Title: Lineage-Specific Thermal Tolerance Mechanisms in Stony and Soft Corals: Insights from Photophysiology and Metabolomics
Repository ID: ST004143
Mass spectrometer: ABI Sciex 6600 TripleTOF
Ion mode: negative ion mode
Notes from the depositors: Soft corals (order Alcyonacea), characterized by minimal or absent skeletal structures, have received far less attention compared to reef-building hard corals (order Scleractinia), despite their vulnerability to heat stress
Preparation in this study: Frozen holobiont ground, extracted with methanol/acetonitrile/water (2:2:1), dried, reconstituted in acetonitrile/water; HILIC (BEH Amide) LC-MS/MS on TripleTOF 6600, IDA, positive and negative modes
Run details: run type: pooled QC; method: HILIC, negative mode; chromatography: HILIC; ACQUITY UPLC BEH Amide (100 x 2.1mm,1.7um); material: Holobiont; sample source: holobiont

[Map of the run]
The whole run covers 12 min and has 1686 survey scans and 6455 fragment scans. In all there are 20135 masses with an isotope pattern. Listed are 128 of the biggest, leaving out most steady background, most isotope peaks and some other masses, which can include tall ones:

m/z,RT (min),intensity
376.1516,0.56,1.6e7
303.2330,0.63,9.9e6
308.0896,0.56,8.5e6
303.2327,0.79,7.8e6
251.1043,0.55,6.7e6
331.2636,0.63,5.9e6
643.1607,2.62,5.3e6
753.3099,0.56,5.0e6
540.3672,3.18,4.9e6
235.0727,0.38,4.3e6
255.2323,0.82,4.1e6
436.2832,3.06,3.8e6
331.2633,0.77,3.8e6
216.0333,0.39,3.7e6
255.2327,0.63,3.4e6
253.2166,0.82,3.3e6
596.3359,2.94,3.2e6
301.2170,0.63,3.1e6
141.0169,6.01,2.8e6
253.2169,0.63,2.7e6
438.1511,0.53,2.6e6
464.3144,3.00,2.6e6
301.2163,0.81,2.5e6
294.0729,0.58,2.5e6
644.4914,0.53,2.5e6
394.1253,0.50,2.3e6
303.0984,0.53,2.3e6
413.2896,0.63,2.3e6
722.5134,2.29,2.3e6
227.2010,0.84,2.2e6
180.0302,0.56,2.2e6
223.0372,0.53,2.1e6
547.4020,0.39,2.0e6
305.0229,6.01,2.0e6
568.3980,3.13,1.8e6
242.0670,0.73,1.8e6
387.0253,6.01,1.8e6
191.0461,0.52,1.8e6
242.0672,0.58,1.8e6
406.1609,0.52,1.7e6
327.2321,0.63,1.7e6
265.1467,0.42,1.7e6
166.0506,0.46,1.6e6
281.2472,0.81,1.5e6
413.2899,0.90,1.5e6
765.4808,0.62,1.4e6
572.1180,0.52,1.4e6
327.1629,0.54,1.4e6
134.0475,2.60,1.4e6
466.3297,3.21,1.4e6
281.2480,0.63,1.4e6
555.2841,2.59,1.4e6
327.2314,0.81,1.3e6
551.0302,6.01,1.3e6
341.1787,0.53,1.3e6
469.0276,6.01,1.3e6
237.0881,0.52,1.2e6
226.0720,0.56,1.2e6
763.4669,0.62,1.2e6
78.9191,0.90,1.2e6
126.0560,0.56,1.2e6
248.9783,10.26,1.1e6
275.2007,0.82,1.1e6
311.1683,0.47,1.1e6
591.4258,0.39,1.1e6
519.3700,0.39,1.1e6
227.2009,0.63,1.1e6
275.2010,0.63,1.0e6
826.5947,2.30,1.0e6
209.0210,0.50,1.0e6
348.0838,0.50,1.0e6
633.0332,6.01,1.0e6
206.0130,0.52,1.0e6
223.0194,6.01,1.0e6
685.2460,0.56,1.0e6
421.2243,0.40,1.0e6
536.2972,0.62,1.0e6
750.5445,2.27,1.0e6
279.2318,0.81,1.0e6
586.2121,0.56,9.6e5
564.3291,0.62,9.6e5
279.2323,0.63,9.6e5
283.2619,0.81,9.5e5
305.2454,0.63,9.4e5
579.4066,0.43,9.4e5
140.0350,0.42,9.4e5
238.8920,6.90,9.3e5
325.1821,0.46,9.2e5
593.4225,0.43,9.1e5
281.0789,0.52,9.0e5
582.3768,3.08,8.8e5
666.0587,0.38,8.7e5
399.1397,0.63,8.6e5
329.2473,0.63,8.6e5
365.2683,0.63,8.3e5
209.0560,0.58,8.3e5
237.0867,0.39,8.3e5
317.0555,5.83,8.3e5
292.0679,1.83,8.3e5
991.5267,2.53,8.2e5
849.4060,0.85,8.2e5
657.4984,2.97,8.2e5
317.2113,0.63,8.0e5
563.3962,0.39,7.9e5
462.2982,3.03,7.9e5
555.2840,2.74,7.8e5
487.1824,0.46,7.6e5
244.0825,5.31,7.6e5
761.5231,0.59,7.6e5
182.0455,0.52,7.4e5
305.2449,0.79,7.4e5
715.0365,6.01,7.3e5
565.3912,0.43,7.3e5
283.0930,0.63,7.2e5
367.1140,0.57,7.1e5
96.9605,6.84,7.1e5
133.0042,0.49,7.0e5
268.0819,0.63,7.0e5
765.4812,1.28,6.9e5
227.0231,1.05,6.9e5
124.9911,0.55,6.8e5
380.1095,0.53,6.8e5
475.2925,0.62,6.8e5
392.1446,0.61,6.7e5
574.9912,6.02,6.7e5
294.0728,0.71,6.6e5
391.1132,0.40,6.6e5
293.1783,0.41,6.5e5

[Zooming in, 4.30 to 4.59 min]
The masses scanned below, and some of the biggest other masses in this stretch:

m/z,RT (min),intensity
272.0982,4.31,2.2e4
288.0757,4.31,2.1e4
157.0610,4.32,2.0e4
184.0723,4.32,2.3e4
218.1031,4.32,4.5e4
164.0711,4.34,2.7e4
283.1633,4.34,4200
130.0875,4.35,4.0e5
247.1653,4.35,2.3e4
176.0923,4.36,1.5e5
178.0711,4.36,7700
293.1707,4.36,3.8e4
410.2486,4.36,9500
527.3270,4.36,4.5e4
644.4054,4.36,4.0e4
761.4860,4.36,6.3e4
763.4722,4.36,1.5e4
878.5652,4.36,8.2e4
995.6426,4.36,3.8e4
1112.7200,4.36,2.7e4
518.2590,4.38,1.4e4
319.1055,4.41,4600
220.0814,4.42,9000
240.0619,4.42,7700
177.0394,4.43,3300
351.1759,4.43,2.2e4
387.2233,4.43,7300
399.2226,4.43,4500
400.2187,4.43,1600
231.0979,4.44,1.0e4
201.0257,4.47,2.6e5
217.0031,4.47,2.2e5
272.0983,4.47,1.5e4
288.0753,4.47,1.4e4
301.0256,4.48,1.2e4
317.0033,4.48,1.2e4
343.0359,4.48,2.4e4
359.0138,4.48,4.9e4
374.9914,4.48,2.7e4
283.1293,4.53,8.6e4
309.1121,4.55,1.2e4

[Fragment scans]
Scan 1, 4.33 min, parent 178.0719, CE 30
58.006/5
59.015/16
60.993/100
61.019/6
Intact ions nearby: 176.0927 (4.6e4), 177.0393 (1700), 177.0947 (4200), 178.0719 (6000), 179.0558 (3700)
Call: Ion formula C6H12NO5-; adduct and structure open. Estimated probability 0.99.
Peak formulas, by exact mass: 60.993 CHO3-; 59.015 C2H3O2-

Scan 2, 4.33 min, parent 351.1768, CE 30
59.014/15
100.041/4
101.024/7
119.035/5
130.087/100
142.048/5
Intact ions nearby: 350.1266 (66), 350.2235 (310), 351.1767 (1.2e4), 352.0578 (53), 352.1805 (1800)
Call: Best ion formula, uncertain: C14H27N2O8-. Estimated probability 0.52.
Peak formulas, by exact mass: 130.087 C6H12NO2-; 119.035 C4H7O4-; 101.024 C4H5O3-; 100.041 C4H6NO2-; 59.014 C2H3O2-

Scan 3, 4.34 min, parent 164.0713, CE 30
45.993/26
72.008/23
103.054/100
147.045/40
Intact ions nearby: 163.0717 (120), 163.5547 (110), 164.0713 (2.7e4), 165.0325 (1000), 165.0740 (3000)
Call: C9H10NO2-; most likely C9H11NO2 as [M-H]-. No structure assigned. Estimated probability 0.93.
Structure candidates for C9H11NO2 [M-H]-, most likely first: Phenylalanine, NC(Cc1ccccc1)C(=O)O: 43%; something else: 57%
Peak formulas, by exact mass: 147.045 C9H7O2-; 103.054 C8H7-; 72.008 C2H2NO2-

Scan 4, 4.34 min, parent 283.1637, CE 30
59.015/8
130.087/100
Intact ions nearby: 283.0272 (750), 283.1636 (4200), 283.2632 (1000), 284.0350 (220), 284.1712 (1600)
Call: C14H23N2O4-; most likely C14H24N2O4 as [M-H]-. No structure assigned. A better scan would help confirm this. Estimated probability 0.77.
Peak formulas, by exact mass: 130.087 C6H12NO2-; 59.015 C2H3O2-

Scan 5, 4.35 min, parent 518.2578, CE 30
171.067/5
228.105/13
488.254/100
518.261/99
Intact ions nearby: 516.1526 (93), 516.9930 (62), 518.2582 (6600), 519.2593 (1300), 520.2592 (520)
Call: C25H36N5O7-; most likely C25H37N5O7 as [M-H]-. No structure assigned. A better scan would help confirm this. Estimated probability 0.92.
Peak formulas, by exact mass: 518.261 precursor; 488.254 C24H34N5O6-; 228.105 C14H14NO2-

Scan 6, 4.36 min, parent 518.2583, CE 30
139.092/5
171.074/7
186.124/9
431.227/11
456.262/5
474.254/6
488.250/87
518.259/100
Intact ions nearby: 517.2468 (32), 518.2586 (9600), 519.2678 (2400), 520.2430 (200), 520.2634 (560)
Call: C25H36N5O7-; most likely C25H37N5O7 as [M-H]-. No structure assigned. Estimated probability 0.97.
Peak formulas, by exact mass: 518.259 precursor; 488.250 C24H34N5O6-; 456.262 C24H34N5O4-; 431.227 C22H31N4O5-; 186.124 C8H16N3O2-

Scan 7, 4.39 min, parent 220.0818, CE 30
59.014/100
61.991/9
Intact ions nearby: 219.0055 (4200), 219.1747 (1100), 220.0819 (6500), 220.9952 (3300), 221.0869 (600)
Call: C8H14NO6-; most likely C8H15NO6 as [M-H]-. No structure assigned. Estimated probability 0.80.
Structure candidates for C8H15NO6 [M-H]-, most likely first: N-Acetyl-D-Mannosamine, CC(=O)NC(C=O)C(O)C(O)C(O)CO: 11%; [(2R,4R,5R)-5-amino-2,4,6-trihydroxy-3-oxohexyl] acetate, CC(=O)OCC(O)C(=O)C(O)C(N)CO: 3%; something else: 86%
Peak formulas, by exact mass: 59.014 C2H3O2-

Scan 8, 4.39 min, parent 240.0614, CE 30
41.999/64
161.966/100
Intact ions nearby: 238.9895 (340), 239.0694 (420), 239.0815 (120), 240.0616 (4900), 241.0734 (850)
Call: Best ion formula, uncertain: C9H10N3O5-. Another ion of the same compound would help confirm this. Much of the strong signal is not assigned to this ion.

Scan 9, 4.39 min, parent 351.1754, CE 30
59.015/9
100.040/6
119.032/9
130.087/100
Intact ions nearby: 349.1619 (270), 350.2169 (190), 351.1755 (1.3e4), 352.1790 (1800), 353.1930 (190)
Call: Best ion formula, uncertain: C14H27N2O8-. Estimated probability 0.52.
Peak formulas, by exact mass: 130.087 C6H12NO2-; 100.040 C4H6NO2-; 59.015 C2H3O2-

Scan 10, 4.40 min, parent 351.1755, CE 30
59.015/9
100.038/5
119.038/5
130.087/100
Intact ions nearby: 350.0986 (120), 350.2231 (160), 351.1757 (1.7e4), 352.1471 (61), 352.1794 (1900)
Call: Best ion formula, uncertain: C14H27N2O8-. Estimated probability 0.52.
Peak formulas, by exact mass: 130.087 C6H12NO2-; 59.015 C2H3O2-

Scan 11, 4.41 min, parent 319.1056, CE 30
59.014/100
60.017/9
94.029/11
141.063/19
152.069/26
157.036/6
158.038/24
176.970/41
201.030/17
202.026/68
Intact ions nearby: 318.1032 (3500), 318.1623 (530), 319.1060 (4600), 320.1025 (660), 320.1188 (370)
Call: Reads as metal adduct ion. Estimated probability 0.56.

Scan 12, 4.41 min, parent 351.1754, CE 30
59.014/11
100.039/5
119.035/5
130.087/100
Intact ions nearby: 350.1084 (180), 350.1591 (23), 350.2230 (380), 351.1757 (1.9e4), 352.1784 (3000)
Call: Best ion formula, uncertain: C14H27N2O8-. Estimated probability 0.52.
Peak formulas, by exact mass: 130.087 C6H12NO2-; 119.035 C4H7O4-; 100.039 C4H6NO2-; 59.014 C2H3O2-

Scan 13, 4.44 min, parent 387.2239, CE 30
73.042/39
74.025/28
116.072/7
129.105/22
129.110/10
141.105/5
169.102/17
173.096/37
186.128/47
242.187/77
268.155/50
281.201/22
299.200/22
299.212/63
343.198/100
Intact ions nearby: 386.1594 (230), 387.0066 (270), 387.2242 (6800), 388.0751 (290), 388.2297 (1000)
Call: Best ion formula, uncertain: C17H31N4O6-. Estimated probability 0.81.
Structure candidates for C17H32N4O6 [M-H]-, most likely first: CC(N)C(=O)NC(C(=O)NC(C(=O)NC(C(=O)O)C(C)O)C(C)C)C(C)C: 17%; CCC(C)C(NC(=O)C(N)C(C)O)C(=O)NC(C(=O)NCC(=O)O)C(C)C (in silico): 3%; something else: 80%
Peak formulas, by exact mass: 343.198 C15H27N4O5-; 299.200 C15H27N2O4-; 268.155 C14H22NO4-; 242.187 C12H24N3O2-; 186.128 C13H16N-; 173.096 C12H13O-; 169.102 C13H13-; 129.105 C6H13N2O-; 116.072 C5H10NO2-; 74.025 C2H4NO2-; 73.042 C2H5N2O-

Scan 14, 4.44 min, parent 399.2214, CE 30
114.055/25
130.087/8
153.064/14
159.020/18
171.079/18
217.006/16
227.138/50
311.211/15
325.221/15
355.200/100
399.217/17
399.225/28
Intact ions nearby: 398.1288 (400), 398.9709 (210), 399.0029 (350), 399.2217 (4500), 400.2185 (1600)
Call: C18H31N4O6-; most likely C18H32N4O6 as [M-H]-. No structure assigned. Estimated probability 0.92. Likely class: Polypeptides.
Peak formulas, by exact mass: 399.225 precursor; 355.200 C16H27N4O5-; 311.211 C15H27N4O3-; 227.138 C11H19N2O3-; 130.087 C6H12NO2-; 114.055 C5H8NO2-

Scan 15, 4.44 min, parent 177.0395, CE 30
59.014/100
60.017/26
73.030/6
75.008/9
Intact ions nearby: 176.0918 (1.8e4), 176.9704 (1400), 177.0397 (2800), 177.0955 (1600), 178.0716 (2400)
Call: Best ion formula, uncertain: C6H9O6-. Estimated probability 0.68. The spectrum may be mixed.
Peak formulas, by exact mass: 75.008 C2H3O3-; 73.030 C3H5O2-; 59.014 C2H3O2-

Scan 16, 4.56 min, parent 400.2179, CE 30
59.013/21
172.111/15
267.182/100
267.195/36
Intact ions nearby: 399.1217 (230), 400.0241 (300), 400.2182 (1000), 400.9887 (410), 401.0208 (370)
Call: Best ion formula, uncertain: C17H30N5O6-. A better scan would help confirm this. Estimated probability 0.77.

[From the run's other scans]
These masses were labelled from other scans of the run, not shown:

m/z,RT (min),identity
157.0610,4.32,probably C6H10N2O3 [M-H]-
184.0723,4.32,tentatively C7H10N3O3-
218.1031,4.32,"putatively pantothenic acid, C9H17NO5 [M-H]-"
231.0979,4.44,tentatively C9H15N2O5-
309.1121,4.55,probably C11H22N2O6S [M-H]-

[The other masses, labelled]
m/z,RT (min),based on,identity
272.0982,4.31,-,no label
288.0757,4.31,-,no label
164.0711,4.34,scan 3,probably C9H11NO2 [M-H]-
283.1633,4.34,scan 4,probably C14H24N2O4 [M-H]-
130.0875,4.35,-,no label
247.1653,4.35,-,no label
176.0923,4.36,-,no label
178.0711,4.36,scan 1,C6H12NO5-
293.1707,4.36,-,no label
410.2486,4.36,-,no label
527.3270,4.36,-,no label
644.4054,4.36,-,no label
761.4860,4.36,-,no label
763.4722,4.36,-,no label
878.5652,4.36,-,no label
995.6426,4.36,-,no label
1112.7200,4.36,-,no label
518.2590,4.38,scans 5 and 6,probably C25H37N5O7 [M-H]-
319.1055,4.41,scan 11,probably a metal adduct ion
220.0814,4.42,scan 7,probably C8H15NO6 [M-H]-
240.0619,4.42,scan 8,tentatively C9H10N3O5- (the spectrum may be mixed)
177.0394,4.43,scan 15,tentatively C6H9O6- (the spectrum may be mixed)
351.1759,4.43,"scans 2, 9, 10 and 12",tentatively C14H27N2O8-
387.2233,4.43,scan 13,tentatively C17H31N4O6-
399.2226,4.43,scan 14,probably C18H32N4O6 [M-H]-
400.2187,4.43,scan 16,tentatively C17H30N5O6-
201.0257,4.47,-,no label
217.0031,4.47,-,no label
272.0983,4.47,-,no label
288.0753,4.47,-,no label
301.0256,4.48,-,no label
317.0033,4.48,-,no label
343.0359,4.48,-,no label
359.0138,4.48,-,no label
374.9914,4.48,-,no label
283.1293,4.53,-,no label